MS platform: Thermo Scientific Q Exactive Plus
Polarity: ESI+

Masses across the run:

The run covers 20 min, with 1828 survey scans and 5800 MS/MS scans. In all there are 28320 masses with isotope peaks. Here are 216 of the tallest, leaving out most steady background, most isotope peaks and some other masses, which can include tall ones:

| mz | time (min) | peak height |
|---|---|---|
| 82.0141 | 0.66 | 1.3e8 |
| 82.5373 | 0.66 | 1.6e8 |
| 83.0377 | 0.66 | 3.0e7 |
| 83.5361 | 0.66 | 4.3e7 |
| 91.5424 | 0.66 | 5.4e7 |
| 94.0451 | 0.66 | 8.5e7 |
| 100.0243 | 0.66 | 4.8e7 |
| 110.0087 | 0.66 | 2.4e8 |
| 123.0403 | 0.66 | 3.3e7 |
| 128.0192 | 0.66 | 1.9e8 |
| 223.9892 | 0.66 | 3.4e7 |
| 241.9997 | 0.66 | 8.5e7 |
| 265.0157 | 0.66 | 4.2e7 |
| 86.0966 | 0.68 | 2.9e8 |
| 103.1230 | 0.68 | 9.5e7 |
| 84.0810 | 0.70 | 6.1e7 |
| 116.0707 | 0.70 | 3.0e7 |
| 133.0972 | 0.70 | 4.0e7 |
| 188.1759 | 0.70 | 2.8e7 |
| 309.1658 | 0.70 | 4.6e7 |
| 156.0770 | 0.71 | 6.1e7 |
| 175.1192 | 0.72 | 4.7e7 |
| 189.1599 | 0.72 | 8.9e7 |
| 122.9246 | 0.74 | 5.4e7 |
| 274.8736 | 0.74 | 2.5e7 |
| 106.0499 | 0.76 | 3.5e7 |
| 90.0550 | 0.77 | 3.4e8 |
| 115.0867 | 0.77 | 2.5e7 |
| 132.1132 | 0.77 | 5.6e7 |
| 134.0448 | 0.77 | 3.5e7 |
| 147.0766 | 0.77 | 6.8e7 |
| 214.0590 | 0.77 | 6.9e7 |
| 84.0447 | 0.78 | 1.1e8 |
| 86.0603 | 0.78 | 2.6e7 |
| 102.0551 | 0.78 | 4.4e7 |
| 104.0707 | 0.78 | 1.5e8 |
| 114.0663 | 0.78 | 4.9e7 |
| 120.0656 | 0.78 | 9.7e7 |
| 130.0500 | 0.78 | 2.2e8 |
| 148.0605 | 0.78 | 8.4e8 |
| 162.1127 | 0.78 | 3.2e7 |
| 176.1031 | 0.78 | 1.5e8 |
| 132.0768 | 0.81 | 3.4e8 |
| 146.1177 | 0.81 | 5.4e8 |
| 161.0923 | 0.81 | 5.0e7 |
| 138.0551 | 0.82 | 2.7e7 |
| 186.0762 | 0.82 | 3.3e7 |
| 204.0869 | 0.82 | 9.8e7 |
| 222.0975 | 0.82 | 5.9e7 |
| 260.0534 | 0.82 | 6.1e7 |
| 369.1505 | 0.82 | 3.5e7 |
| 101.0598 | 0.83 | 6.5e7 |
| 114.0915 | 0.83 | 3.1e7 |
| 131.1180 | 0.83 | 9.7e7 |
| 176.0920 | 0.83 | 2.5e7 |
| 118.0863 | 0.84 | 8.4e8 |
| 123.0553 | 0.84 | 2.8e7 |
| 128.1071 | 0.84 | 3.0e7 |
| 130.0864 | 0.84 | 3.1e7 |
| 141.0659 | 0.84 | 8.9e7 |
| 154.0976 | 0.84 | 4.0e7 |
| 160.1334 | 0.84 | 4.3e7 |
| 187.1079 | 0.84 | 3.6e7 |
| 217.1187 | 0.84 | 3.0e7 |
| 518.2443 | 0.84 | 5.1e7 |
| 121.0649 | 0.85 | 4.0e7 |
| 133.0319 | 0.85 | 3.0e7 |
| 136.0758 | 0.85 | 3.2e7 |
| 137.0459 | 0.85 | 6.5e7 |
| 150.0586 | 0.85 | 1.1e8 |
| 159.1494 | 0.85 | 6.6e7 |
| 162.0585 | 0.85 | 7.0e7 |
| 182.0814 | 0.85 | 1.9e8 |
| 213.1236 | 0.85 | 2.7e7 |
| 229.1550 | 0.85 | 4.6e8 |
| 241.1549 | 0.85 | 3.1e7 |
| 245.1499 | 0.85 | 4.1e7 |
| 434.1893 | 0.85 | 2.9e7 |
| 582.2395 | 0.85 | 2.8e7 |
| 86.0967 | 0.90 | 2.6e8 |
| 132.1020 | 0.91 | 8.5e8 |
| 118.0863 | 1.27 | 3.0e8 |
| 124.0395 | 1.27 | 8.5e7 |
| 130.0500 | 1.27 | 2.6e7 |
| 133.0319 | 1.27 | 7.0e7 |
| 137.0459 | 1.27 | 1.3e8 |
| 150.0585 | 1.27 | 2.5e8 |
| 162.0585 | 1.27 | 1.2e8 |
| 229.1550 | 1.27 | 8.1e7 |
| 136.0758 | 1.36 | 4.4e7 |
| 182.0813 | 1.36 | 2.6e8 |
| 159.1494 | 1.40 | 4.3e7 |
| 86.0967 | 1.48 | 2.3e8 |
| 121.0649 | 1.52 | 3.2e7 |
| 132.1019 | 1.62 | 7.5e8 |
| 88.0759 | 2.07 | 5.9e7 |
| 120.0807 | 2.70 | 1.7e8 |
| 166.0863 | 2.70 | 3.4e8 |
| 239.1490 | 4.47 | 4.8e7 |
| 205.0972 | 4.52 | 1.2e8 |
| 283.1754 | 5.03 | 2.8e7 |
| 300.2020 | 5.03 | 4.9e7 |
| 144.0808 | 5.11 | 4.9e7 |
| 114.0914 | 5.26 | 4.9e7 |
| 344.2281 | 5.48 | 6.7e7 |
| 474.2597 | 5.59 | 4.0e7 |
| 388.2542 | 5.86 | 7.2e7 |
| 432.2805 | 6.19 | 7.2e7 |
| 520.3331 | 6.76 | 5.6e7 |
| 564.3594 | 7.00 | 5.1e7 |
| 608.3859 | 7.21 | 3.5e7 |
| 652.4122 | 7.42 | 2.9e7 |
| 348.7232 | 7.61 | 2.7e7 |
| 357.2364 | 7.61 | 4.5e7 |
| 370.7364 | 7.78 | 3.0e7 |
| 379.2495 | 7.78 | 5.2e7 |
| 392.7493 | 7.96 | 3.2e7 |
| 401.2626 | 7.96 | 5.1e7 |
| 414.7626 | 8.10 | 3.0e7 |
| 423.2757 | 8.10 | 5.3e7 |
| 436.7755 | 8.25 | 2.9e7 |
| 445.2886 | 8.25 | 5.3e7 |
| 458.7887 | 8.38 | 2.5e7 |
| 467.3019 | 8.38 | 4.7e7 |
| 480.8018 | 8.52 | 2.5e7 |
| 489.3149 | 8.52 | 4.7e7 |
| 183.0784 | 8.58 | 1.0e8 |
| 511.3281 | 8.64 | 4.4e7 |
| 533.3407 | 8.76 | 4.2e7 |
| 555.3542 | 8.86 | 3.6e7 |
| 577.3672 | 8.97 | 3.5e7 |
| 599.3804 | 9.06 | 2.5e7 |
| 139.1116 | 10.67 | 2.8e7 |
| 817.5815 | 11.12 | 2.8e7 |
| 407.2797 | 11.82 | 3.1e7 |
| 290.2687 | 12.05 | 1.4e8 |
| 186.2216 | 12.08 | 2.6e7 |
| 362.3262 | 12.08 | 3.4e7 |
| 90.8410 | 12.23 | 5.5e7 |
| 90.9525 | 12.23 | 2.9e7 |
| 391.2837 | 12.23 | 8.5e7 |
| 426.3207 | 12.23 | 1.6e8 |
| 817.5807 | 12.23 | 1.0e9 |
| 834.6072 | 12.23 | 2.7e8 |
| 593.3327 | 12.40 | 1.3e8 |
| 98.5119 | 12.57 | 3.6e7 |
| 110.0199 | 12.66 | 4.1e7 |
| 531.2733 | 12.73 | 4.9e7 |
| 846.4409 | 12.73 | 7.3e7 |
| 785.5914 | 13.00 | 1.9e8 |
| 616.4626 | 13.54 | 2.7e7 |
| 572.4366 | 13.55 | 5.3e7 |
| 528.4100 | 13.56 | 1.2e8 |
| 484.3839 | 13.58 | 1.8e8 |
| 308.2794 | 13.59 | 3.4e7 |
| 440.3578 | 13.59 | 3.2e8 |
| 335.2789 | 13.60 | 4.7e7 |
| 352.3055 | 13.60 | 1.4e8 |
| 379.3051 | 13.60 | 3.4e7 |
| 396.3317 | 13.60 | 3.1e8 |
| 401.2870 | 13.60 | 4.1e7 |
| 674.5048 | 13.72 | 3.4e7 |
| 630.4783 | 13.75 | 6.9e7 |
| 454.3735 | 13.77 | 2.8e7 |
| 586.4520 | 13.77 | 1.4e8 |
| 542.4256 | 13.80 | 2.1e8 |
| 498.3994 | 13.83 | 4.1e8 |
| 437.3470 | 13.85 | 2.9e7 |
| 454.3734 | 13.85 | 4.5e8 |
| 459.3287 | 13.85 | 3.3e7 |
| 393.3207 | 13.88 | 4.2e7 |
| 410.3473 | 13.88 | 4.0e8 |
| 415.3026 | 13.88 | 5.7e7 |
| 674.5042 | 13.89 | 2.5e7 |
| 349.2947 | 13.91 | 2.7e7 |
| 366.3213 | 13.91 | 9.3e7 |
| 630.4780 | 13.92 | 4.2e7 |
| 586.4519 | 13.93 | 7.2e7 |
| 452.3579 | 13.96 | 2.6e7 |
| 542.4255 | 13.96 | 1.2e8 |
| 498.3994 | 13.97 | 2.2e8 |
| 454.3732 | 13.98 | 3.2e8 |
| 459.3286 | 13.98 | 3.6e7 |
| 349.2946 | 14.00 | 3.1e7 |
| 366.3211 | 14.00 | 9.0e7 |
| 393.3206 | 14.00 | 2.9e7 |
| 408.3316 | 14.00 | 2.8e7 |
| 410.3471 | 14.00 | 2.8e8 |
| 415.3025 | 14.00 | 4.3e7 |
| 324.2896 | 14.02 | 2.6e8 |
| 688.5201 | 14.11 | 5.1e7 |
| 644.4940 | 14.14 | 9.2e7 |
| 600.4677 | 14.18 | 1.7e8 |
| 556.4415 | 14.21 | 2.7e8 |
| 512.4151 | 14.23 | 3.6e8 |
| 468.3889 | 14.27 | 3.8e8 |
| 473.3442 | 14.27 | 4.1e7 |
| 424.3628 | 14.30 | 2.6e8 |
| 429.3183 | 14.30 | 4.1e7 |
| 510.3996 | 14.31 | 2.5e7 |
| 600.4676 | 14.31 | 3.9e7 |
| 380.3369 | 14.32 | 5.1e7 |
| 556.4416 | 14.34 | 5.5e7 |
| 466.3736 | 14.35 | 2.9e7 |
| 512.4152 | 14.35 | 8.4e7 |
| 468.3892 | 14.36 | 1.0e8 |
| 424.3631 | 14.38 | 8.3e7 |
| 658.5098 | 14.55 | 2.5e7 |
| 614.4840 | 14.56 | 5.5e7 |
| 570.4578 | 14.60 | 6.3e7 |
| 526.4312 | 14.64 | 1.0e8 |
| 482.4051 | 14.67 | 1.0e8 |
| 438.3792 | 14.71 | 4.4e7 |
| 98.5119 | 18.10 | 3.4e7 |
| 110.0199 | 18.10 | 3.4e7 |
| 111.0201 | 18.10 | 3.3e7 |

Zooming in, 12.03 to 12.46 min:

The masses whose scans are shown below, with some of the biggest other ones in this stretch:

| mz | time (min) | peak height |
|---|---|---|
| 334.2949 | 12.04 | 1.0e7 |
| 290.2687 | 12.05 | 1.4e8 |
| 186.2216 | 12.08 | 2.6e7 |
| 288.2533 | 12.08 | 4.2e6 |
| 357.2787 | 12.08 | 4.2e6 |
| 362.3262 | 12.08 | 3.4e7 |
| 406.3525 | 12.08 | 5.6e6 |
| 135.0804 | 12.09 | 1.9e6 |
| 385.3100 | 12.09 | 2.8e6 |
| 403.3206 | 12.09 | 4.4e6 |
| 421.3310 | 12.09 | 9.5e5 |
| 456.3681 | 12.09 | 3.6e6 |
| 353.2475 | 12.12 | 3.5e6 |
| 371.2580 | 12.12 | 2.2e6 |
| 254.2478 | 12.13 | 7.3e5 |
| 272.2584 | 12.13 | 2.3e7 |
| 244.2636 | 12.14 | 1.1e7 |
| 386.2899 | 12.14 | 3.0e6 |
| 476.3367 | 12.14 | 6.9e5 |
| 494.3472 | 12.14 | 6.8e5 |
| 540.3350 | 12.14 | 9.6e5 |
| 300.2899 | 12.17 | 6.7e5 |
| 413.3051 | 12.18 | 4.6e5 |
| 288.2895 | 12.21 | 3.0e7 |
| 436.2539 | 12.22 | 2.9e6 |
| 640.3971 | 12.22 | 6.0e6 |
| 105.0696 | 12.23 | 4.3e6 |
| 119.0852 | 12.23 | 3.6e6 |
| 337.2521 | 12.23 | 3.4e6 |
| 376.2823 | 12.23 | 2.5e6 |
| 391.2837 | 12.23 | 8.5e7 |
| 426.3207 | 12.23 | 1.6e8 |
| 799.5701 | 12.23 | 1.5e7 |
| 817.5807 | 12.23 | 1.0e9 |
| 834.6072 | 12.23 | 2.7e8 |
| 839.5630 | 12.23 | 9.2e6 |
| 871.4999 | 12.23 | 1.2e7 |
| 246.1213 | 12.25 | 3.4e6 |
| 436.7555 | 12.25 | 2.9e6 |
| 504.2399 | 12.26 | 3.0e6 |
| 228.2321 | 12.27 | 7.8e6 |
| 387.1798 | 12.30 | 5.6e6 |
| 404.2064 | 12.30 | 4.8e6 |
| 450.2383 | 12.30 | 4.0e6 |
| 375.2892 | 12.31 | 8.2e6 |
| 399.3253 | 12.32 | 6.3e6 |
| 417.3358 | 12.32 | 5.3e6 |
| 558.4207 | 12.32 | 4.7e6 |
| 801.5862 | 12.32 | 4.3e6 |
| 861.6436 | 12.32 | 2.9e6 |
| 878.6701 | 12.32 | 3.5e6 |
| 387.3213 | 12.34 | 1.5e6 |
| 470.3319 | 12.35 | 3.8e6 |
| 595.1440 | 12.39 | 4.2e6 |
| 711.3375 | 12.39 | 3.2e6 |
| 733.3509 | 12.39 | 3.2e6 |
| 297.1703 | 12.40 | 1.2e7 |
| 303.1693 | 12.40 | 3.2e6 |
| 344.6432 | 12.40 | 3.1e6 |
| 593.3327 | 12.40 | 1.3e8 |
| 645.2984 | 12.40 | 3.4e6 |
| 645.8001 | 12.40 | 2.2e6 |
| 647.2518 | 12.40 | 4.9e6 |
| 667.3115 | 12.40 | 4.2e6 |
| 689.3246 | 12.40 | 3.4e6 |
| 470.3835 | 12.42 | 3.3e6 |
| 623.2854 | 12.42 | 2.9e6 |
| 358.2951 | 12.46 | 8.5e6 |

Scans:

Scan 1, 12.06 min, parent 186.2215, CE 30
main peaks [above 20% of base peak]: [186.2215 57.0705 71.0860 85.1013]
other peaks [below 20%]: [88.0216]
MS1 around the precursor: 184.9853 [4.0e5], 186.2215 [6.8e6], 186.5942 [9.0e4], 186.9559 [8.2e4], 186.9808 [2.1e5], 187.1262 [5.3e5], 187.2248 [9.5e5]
Composition C12H28N+; not identified further. Class: Organonitrogen compounds.
Peak formulas, by exact mass:
186.2215: C12H28N+ (precursor)
85.1013: C6H13+
71.0860: C5H11+
57.0705: C4H9+

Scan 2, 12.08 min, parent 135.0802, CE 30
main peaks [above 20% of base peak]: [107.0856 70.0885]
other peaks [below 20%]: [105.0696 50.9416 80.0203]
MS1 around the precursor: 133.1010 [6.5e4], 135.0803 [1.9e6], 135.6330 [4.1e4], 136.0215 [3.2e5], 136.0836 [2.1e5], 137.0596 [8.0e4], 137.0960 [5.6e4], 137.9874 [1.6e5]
Composition C9H11O+; not identified further.
Structure candidates for C9H10O [M+H]+, most likely first:
2-but-1-en-3-yn-2-ylpent-2-enal, C#CC(=C)C(C=O)=CCC, p=12%
2,4-Dimethylbenzaldehyde, Cc1ccc(C=O)c(C)c1, p=8%
2-ethenylhepta-2,4,6-trienal, C=CC=CC=C(C=C)C=O, p=6%
none of these, p=74%
Peak formulas, by exact mass:
107.0856: C8H11+
105.0696: C8H9+

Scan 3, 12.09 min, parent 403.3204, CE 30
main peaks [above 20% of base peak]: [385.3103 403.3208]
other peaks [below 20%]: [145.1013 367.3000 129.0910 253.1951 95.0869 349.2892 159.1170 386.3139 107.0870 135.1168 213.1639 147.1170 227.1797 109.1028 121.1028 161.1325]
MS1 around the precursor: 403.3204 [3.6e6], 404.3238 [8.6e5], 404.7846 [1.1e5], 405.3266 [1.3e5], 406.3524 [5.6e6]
Composition C26H43O3+; not identified further. Class: Steroids and steroid derivatives.
Peak formulas, by exact mass:
403.3208: C26H43O3+ (precursor)
385.3103: C26H41O2+
367.3000: C26H39O+
349.2892: C26H37+
227.1797: C17H23+
213.1639: C16H21+
161.1325: C12H17+
159.1170: C12H15+
147.1170: C11H15+
145.1013: C11H13+
135.1168: C10H15+
129.0910: C7H13O2+

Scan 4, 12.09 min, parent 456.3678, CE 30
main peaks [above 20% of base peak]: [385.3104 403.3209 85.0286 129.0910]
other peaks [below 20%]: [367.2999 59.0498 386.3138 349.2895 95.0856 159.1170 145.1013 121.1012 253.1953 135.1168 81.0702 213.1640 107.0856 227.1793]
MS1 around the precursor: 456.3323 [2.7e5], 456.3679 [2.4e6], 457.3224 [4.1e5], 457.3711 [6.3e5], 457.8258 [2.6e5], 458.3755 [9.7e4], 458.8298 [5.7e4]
Composition C26H50NO5+; not identified further. Class: Steroids and steroid derivatives.
Peak formulas, by exact mass:
403.3209: C26H43O3+
385.3104: C26H41O2+
367.2999: C26H39O+
227.1793: C17H23+
213.1640: C16H21+
159.1170: C12H15+
145.1013: C11H13+
135.1168: C10H15+
129.0910: C7H13O2+
121.1012: C9H13+
107.0856: C8H11+
95.0856: C7H11+
85.0286: C4H5O2+
81.0702: C6H9+
59.0498: C3H7O+

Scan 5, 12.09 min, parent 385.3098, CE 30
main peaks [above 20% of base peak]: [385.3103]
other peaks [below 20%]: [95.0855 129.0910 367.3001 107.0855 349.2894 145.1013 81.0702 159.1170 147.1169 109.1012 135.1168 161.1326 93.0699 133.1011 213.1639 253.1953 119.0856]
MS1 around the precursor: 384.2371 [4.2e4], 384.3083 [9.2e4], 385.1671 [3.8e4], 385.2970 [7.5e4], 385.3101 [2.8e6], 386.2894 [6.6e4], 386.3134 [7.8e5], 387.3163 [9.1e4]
Elutes with scan 3, whose fragments include this mass, so it may be a piece formed before the scan. Without that clue: Composition C26H41O2+; not identified further. Class: Steroids and steroid derivatives.
Peak formulas, by exact mass:
385.3103: C26H41O2+ (precursor)
367.3001: C26H39O+
349.2894: C26H37+
253.1953: C19H25+
213.1639: C16H21+
161.1326: C12H17+
159.1170: C12H15+
147.1169: C11H15+
145.1013: C11H13+
135.1168: C10H15+
129.0910: C7H13O2+
119.0856: C9H11+
109.1012: C8H13+
107.0855: C8H11+
95.0855: C7H11+
93.0699: C7H9+
81.0702: C6H9+

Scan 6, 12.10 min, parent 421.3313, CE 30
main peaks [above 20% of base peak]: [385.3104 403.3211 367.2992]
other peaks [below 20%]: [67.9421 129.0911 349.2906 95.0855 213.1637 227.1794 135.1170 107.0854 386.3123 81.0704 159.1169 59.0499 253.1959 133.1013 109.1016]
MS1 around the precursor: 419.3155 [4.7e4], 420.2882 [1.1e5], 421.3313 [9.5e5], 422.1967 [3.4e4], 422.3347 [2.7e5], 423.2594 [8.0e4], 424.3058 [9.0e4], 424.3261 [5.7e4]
Appears at about the same time as scan 4, and together they fit one molecule, C26H46O5, as [M+NH4]+ there and [M+H-H2O]+ here. That would make the ion C26H45O4+.
Peak formulas, by exact mass:
403.3211: C26H43O3+
385.3104: C26H41O2+
367.2992: C26H39O+
349.2906: C26H37+
227.1794: C17H23+
213.1637: C16H21+
159.1169: C12H15+
135.1170: C10H15+
129.0911: C7H13O2+
109.1016: C8H13+
107.0854: C8H11+
95.0855: C7H11+
81.0704: C6H9+
59.0499: C3H7O+

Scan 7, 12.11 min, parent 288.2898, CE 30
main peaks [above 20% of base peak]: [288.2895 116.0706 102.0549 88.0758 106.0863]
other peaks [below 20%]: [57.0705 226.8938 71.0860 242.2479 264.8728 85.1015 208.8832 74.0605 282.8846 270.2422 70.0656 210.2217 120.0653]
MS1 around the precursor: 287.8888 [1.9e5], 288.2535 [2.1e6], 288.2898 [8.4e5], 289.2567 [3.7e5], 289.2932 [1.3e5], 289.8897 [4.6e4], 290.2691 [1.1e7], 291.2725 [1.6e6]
Composition C17H38NO2+; not identified further. The spectrum may be mixed.

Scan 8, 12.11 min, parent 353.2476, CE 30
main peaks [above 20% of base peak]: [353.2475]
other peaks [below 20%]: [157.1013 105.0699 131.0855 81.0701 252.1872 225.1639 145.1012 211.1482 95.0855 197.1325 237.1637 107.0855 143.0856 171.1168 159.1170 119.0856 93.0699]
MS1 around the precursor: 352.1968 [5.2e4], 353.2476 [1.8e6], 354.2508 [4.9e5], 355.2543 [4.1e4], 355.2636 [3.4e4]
Composition C24H33O2+; not identified further. Class: Steroids and steroid derivatives.
Peak formulas, by exact mass:
353.2475: C24H33O2+ (precursor)
252.1872: C19H24+•
237.1637: C18H21+
225.1639: C17H21+
211.1482: C16H19+
197.1325: C15H17+
171.1168: C13H15+
159.1170: C12H15+
157.1013: C12H13+
145.1012: C11H13+
143.0856: C11H11+
131.0855: C10H11+
119.0856: C9H11+
107.0855: C8H11+
105.0699: C8H9+
95.0855: C7H11+
93.0699: C7H9+
81.0701: C6H9+

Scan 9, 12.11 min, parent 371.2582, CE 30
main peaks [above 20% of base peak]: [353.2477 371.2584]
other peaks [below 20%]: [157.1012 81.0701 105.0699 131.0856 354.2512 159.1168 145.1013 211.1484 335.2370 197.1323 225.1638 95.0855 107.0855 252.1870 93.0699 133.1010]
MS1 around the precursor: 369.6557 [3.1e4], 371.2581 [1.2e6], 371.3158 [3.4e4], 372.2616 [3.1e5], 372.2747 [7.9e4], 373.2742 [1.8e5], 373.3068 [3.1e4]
Composition C24H35O3+; not identified further. Class: Steroids and steroid derivatives.
Peak formulas, by exact mass:
371.2584: C24H35O3+ (precursor)
353.2477: C24H33O2+
335.2370: C24H31O+
225.1638: C17H21+
211.1484: C16H19+
197.1323: C15H17+
159.1168: C12H15+
157.1012: C12H13+
145.1013: C11H13+
131.0856: C10H11+
107.0855: C8H11+
105.0699: C8H9+
95.0855: C7H11+
93.0699: C7H9+
81.0701: C6H9+

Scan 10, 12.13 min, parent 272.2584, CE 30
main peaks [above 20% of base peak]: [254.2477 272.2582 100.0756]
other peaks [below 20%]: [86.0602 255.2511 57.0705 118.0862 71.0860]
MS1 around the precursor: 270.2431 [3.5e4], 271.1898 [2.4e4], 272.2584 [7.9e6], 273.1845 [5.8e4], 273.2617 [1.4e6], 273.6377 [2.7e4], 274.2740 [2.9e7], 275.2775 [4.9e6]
Ion C16H34NO2+, likely [M+H]+ of C16H33NO2; structure open.
Structure candidates for C16H33NO2 [M+H]+, most likely first:
CCCCCCCCCCCCN1CCOC(O)C1 (in silico), p=11%
none of these, p=89%
Peak formulas, by exact mass:
272.2582: C16H34NO2+ (precursor)
254.2477: C16H32NO+
100.0756: C5H10NO+
86.0602: C4H8NO+

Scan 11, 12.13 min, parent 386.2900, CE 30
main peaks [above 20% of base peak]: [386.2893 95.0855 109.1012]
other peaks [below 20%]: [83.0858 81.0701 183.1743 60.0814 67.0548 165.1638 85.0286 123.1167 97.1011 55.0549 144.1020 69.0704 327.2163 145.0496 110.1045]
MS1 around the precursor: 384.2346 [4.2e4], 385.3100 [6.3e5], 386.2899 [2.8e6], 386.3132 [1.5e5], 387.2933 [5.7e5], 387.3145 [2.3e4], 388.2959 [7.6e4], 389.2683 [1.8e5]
Composition C21H40NO5+; not identified further. Class: Fatty Acyls.
Peak formulas, by exact mass:
386.2893: C21H40NO5+ (precursor)
327.2163: C18H31O5+
183.1743: C12H23O+
165.1638: C12H21+
145.0496: C6H9O4+
144.1020: C7H14NO2+
123.1167: C9H15+
109.1012: C8H13+
97.1011: C7H13+
95.0855: C7H11+
85.0286: C4H5O2+
83.0858: C6H11+
81.0701: C6H9+
69.0704: C5H9+
67.0548: C5H7+
60.0814: C3H10N+
55.0549: C4H7+

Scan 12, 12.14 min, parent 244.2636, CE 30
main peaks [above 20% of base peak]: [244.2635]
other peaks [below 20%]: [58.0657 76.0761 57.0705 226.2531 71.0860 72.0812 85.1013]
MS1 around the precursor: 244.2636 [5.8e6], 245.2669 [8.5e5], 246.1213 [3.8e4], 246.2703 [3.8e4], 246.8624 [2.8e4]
Ion C15H34NO+, likely [M+H]+ of C15H33NO; structure open. Class: Organonitrogen compounds.
Structure candidates for C15H33NO [M+H]+, most likely first:
2-[dodecyl(methyl)amino]ethanol, CCCCCCCCCCCCN(C)CCO, p=17%
none of these, p=83%
Peak formulas, by exact mass:
244.2635: C15H34NO+ (precursor)
226.2531: C15H32N+
85.1013: C6H13+
76.0761: C3H10NO+
72.0812: C4H10N+
71.0860: C5H11+
58.0657: C3H8N+
57.0705: C4H9+

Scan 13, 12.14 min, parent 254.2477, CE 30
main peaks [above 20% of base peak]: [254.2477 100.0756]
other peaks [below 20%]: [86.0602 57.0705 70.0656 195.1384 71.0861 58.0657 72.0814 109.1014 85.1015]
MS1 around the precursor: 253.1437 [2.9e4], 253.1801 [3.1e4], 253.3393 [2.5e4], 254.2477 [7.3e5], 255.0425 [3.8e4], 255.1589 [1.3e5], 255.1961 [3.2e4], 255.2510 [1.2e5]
Appears at about the same time as scan 10, and the two masses fit one molecule, C16H33NO2, as [M+H]+ there and [M+H-H2O]+ here. So this ion is probably C16H32NO+.
Peak formulas, by exact mass:
254.2477: C16H32NO+ (precursor)
100.0756: C5H10NO+
86.0602: C4H8NO+
71.0861: C5H11+
70.0656: C4H8N+
58.0657: C3H8N+
57.0705: C4H9+

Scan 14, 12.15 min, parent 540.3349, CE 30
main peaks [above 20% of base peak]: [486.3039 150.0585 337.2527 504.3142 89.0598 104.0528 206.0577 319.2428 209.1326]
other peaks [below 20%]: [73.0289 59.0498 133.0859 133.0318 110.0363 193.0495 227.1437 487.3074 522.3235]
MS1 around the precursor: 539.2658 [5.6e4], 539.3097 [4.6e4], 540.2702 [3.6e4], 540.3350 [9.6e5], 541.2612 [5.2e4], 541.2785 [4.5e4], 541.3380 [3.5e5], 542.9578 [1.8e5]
Tentative: Met-CA (C29H49NO6S, [M+H]+), CSCCC(NC(=O)CCC(C)C1CCC2C3C(O)CC4CC(O)CCC4(C)C3CC(O)C12C)C(=O)O, or a close isomer. Ambiguous: Met-bMCA (CSCCC(NC(=O)CCC(C)C1CCC2C3C(O)C(O)C4CC(O)CCC4(C)C3CCC12C)C(=O)O) fits too.
Peak formulas, by exact mass:
504.3142: C29H46NO4S+
486.3039: C29H44NO3S+
227.1437: C16H19O+
209.1326: C16H17+
150.0585: C5H12NO2S+
133.0318: C5H9O2S+
104.0528: C4H10NS+

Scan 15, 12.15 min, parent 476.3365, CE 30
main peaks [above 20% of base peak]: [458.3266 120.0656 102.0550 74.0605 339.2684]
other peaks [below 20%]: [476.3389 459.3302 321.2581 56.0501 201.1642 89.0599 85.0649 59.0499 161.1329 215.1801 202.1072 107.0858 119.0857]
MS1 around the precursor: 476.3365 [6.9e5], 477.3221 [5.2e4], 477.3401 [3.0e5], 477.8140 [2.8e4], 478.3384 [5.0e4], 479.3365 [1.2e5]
Composition C28H46NO5+; not identified further. Class: Steroids and steroid derivatives.
Peak formulas, by exact mass:
476.3389: C28H46NO5+ (precursor)
458.3266: C28H44NO4+
339.2684: C24H35O+
215.1801: C16H23+
202.1072: C9H16NO4+
201.1642: C15H21+
161.1329: C12H17+
120.0656: C4H10NO3+
119.0857: C9H11+
107.0858: C8H11+
102.0550: C4H8NO2+
85.0649: C5H9O+
74.0605: C3H8NO+
59.0499: C3H7O+
56.0501: C3H6N+

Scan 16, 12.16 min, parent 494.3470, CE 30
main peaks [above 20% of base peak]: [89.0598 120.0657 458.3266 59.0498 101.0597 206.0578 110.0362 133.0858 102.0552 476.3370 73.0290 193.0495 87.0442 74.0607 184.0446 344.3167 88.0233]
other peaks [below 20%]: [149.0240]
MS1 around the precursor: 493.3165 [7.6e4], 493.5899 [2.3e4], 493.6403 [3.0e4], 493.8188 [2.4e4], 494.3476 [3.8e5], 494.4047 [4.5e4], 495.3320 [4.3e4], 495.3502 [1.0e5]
Best ion formula, uncertain: C28H48NO6+. Class: Steroids and steroid derivatives.
Peak formulas, by exact mass:
476.3370: C28H46NO5+
458.3266: C28H44NO4+
344.3167: C20H42NO3+
206.0578: C11H10O4+•
193.0495: C10H9O4+
149.0240: C8H5O3+
120.0657: C4H10NO3+
110.0362: C6H6O2+•
102.0552: C4H8NO2+
101.0597: C5H9O2+
87.0442: C4H7O2+
74.0607: C3H8NO+
73.0290: C3H5O2+
59.0498: C3H7O+

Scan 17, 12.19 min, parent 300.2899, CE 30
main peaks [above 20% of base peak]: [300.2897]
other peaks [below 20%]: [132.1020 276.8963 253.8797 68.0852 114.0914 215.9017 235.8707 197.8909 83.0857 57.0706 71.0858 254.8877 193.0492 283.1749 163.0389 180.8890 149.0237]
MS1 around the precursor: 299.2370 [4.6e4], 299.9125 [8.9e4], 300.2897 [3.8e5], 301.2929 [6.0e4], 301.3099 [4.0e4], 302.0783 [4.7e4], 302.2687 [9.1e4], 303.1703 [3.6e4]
Composition C18H38NO2+; not identified further.

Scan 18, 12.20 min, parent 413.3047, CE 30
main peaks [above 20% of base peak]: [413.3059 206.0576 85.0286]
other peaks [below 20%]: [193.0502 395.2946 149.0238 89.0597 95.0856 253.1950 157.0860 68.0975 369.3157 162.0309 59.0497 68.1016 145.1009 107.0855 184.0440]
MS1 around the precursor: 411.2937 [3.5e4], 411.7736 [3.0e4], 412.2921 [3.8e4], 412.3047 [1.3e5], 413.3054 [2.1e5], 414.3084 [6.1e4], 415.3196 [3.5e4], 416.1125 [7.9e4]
Best ion formula, uncertain: C27H41O3+. May be an in-source fragment.
Peak formulas, by exact mass:
413.3059: C27H41O3+ (precursor)
395.2946: C27H39O2+
369.3157: C26H41O+
253.1950: C19H25+
162.0309: C9H6O3+•
157.0860: C8H13O3+
149.0238: C8H5O3+
145.1009: C11H13+
107.0855: C8H11+
95.0856: C7H11+
85.0286: C4H5O2+
59.0497: C3H7O+

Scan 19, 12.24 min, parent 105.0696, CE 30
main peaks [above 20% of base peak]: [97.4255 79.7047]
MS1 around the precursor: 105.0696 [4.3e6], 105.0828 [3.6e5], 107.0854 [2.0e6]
Best ion formula, uncertain: C8H9+. May be an in-source fragment. Some main peaks are unassigned, so the spectrum may be mixed.

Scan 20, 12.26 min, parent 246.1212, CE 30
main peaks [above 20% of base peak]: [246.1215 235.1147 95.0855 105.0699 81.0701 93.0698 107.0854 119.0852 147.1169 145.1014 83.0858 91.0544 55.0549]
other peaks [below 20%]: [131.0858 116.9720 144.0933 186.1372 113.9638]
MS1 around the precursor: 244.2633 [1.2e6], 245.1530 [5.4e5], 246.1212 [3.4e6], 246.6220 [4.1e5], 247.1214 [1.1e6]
By mass alone: 119.0852 C9H11+, 107.0854 C8H11+, 105.0699 C8H9+, 95.0855 C7H11+, 93.0698 C7H9+, 91.0544 C7H7+, 83.0858 C6H11+, 81.0701 C6H9+, 55.0549 C4H7+. Commonly read as 91.0544 (benzyl or tropylium), though other structures fit.

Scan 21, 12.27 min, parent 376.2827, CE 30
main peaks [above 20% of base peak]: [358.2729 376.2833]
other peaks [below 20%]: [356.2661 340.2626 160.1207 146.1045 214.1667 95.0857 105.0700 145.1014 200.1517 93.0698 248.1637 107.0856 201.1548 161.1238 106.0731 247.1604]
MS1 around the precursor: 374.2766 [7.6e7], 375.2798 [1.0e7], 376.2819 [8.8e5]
Best ion formula, uncertain: C23H38NO3+.
Peak formulas, by exact mass:
376.2833: C23H38NO3+ (precursor)
358.2729: C23H36NO2+
340.2626: C23H34NO+

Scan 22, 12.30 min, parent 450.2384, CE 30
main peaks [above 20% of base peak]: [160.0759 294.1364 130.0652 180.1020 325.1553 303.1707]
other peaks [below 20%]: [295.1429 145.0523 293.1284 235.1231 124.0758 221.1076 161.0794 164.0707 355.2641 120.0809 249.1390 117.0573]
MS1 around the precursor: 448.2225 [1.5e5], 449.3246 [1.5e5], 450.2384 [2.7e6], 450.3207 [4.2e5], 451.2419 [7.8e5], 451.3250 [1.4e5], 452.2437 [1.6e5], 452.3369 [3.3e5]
Candidate ion formulas, none certain: C26H32N3O4+, score 0.64. The first would be C26H31N3O4 as [M+H]+. Assuming C26H32N3O4+: fragments: 325.1553 C19H21N2O3+, 303.1707 C17H23N2O3+, 293.1284 C18H17N2O2+, 249.1390 C17H17N2+, 235.1231 C16H15N2+, 221.1076 C15H13N2+, 180.1020 C10H14NO2+, 164.0707 C9H10NO2+, 160.0759 C10H10NO+, 130.0652 C9H8N+, 124.0758 C7H10NO+, 120.0809 C8H10N+.

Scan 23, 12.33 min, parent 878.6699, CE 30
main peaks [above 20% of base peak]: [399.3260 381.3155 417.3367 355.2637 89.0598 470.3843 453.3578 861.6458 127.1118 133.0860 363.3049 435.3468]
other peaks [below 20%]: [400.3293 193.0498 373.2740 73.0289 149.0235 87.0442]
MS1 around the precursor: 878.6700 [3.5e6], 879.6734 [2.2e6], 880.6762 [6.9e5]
Neutral losses: NH3 to 861.6458. By mass alone: 127.1118 C8H15O+, 89.0598 C4H9O2+, 87.0442 C4H7O2+, 73.0289 C3H5O2+. Commonly read as 89.0598 (polyethylene glycol unit), though other structures fit.

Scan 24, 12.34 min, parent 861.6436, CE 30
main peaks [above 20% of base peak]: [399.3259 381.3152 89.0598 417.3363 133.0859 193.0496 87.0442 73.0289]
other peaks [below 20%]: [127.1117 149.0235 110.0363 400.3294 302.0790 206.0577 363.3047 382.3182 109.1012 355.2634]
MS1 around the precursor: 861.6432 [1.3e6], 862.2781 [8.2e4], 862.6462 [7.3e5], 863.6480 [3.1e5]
By mass alone: 109.1012 C8H13+, 89.0598 C4H9O2+, 87.0442 C4H7O2+, 73.0289 C3H5O2+. Commonly read as 89.0598 (polyethylene glycol unit), though other structures fit.

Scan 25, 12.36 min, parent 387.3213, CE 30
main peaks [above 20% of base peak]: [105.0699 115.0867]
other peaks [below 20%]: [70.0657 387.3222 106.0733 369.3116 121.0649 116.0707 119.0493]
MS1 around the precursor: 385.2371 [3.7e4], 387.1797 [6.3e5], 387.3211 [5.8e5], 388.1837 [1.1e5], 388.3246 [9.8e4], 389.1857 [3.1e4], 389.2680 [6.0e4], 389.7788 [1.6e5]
Likely 3-hydroxyhexadecanoyl ornithine, CCCCCCCCCCCCCC(O)CC(=O)NC(CCCN)C(=O)O or a close isomer (C21H42N2O4, [M+H]+). Class: Carboxylic acids and derivatives. The spectrum may be mixed.
Structure candidates for C21H42N2O4 [M+H]+, most likely first:
3-hydroxyhexadecanoyl ornithine, CCCCCCCCCCCCCC(O)CC(=O)NC(CCCN)C(=O)O, p=13%
none of these, p=87%
Peak formulas, by exact mass:
387.3222: C21H43N2O4+ (precursor)
369.3116: C21H41N2O3+
115.0867: C5H11N2O+
105.0699: C8H9+
70.0657: C4H8N+

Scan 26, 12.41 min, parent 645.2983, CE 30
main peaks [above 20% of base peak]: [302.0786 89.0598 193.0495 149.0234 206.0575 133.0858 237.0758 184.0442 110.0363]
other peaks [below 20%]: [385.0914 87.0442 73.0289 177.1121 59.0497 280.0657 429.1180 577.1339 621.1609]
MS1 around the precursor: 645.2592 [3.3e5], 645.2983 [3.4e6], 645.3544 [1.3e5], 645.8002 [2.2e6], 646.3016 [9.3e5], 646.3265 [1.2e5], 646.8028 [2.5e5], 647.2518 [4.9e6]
By mass alone: 89.0598 C4H9O2+, 87.0442 C4H7O2+, 73.0289 C3H5O2+, 59.0497 C3H7O+. Commonly read as 89.0598 (polyethylene glycol unit), though other structures fit. Candidate ion formulas, none certain: C28H45N4O13+, score 0.11.

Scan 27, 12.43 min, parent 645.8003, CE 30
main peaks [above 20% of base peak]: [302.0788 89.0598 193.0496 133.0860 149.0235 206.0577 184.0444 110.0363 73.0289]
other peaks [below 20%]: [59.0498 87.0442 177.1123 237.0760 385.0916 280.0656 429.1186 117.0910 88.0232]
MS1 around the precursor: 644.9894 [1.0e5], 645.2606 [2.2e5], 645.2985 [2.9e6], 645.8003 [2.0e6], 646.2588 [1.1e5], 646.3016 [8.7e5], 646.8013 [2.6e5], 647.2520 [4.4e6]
By mass alone: 117.0910 C6H13O2+, 89.0598 C4H9O2+, 87.0442 C4H7O2+, 73.0289 C3H5O2+, 59.0498 C3H7O+. Commonly read as 89.0598 (polyethylene glycol unit), though other structures fit. The spectrum may be mixed.

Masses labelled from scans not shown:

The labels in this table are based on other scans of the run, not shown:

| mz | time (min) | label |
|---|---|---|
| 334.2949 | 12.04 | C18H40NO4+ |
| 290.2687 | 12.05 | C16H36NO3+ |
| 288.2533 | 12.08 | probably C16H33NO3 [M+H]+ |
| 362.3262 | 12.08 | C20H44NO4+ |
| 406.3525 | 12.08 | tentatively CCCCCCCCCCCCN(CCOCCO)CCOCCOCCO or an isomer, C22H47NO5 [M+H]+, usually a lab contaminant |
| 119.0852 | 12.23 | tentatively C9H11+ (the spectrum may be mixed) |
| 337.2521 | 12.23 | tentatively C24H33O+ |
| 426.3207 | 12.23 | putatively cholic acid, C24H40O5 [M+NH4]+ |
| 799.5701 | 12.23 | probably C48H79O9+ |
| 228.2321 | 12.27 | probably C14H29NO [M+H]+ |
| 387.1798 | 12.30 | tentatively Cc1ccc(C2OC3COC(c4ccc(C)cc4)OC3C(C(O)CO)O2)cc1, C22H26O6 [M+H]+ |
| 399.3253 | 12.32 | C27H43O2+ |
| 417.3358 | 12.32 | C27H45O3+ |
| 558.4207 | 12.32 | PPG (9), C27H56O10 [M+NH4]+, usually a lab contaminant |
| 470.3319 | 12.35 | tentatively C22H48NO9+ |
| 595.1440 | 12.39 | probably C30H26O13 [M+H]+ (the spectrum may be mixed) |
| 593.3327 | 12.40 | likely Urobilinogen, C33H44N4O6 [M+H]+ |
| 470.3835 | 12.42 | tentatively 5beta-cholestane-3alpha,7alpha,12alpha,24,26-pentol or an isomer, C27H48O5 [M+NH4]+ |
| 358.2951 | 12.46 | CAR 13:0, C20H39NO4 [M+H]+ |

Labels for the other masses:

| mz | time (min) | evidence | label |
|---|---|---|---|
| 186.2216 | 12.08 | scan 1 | C12H28N+ |
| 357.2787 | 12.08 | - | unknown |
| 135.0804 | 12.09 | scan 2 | C9H11O+ |
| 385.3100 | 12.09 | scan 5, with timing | C26H41O2+, probably an in-source fragment of the molecule that gives 456.3681 (C26H46O5) |
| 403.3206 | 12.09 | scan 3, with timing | probably [M+H-2H2O]+ of the molecule that gives 456.3681 (C26H46O5) |
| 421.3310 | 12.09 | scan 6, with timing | probably [M+H-H2O]+ of the molecule that gives 456.3681 (C26H46O5) |
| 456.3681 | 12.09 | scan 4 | C26H50NO5+, which with 421.3310, 403.3206 and 385.3100 fits [M+NH4]+ of C26H46O5 |
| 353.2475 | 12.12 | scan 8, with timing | C24H33O2+, probably an in-source fragment of the molecule that gives 371.2580 (C24H35O3+) |
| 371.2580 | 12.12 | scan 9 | C24H35O3+ |
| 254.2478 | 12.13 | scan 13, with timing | probably [M+H-H2O]+ of the molecule that gives 272.2584 (C16H33NO2) |
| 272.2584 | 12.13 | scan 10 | probably C16H33NO2 [M+H]+ |
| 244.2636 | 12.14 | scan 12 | probably C15H33NO [M+H]+ |
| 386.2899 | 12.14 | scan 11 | C21H40NO5+ |
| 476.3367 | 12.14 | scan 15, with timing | C28H46NO5+, probably an in-source fragment of the molecule that gives 494.3472 (tentatively C28H48NO6+) |
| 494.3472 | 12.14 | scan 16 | tentatively C28H48NO6+ |
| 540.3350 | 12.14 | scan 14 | tentatively Met-CA or an isomer, C29H49NO6S [M+H]+ |
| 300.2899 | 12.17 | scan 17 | probably C18H38NO2+ |
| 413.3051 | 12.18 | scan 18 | tentatively C27H41O3+ |
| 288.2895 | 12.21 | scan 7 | probably C17H38NO2+ (the spectrum may be mixed) |
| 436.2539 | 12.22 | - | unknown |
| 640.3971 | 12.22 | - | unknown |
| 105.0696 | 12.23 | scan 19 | tentatively C8H9+ (the spectrum may be mixed) |
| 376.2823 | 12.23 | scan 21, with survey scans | probably an isotope peak of 373.2732, and not the ion that its scan alone suggests |
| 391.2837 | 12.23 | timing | probably [M+H-H2O]+ of the molecule that gives 426.3207 (putatively cholic acid) |
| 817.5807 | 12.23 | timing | probably [2M+H]+ of the molecule that gives 426.3207 (putatively cholic acid) |
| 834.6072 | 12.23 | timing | probably [2M+NH4]+ of the molecule that gives 426.3207 (putatively cholic acid) |
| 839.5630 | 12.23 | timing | probably [2M+Na]+ of the molecule that gives 426.3207 (putatively cholic acid) |
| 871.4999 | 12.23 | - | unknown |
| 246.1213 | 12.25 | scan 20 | unknown |
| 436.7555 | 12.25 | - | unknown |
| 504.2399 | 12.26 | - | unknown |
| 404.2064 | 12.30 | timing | probably [M+NH4]+ of the molecule that gives 387.1798 (C22H26O6) |
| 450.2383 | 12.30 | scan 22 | unknown |
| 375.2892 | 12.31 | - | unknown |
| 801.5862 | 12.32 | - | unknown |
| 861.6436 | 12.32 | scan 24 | unknown |
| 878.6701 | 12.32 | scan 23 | unknown |
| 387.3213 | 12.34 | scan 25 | likely 3-hydroxyhexadecanoyl ornithine or an isomer, C21H42N2O4 [M+H]+ (the spectrum may be mixed) |
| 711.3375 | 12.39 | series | probably a PEG-type polymer or detergent, in a series with steps of C2H4O |
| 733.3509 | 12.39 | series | probably a PEG-type polymer or detergent, in a series with steps of C2H4O |
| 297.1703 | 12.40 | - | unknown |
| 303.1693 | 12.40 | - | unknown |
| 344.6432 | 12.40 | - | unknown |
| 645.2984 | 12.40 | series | probably a PEG-type polymer or detergent, in a series with steps of C2H4O |
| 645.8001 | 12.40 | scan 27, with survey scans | probably an isotope peak of 645.2984 |
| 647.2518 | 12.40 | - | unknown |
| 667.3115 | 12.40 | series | probably a PEG-type polymer or detergent, in a series with steps of C2H4O |
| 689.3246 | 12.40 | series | probably a PEG-type polymer or detergent, in a series with steps of C2H4O |
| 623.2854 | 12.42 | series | probably a PEG-type polymer or detergent, in a series with steps of C2H4O |

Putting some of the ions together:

- At 12.09 min, 4 masses probably come from one molecule, C26H46O5: 456.3681 [M+NH4]+, 421.3310 [M+H-H2O]+, 403.3206 [M+H-2H2O]+ and 385.3100 fragment.
- At 12.13 min, 2 masses probably come from one molecule, C16H33NO2: 272.2584 [M+H]+ and 254.2478 [M+H-H2O]+.
- At 12.23 min, 5 masses probably come from one molecule, putatively cholic acid (C24H40O5): 426.3207 [M+NH4]+, 391.2837 [M+H-H2O]+, 817.5807 [2M+H]+, 839.5630 [2M+Na]+ and 834.6072 [2M+NH4]+.
- At 12.30 min, 2 masses probably come from one molecule, tentatively Cc1ccc(C2OC3COC(c4ccc(C)cc4)OC3C(C(O)CO)O2)cc1 (C22H26O6): 387.1798 [M+H]+ and 404.2064 [M+NH4]+.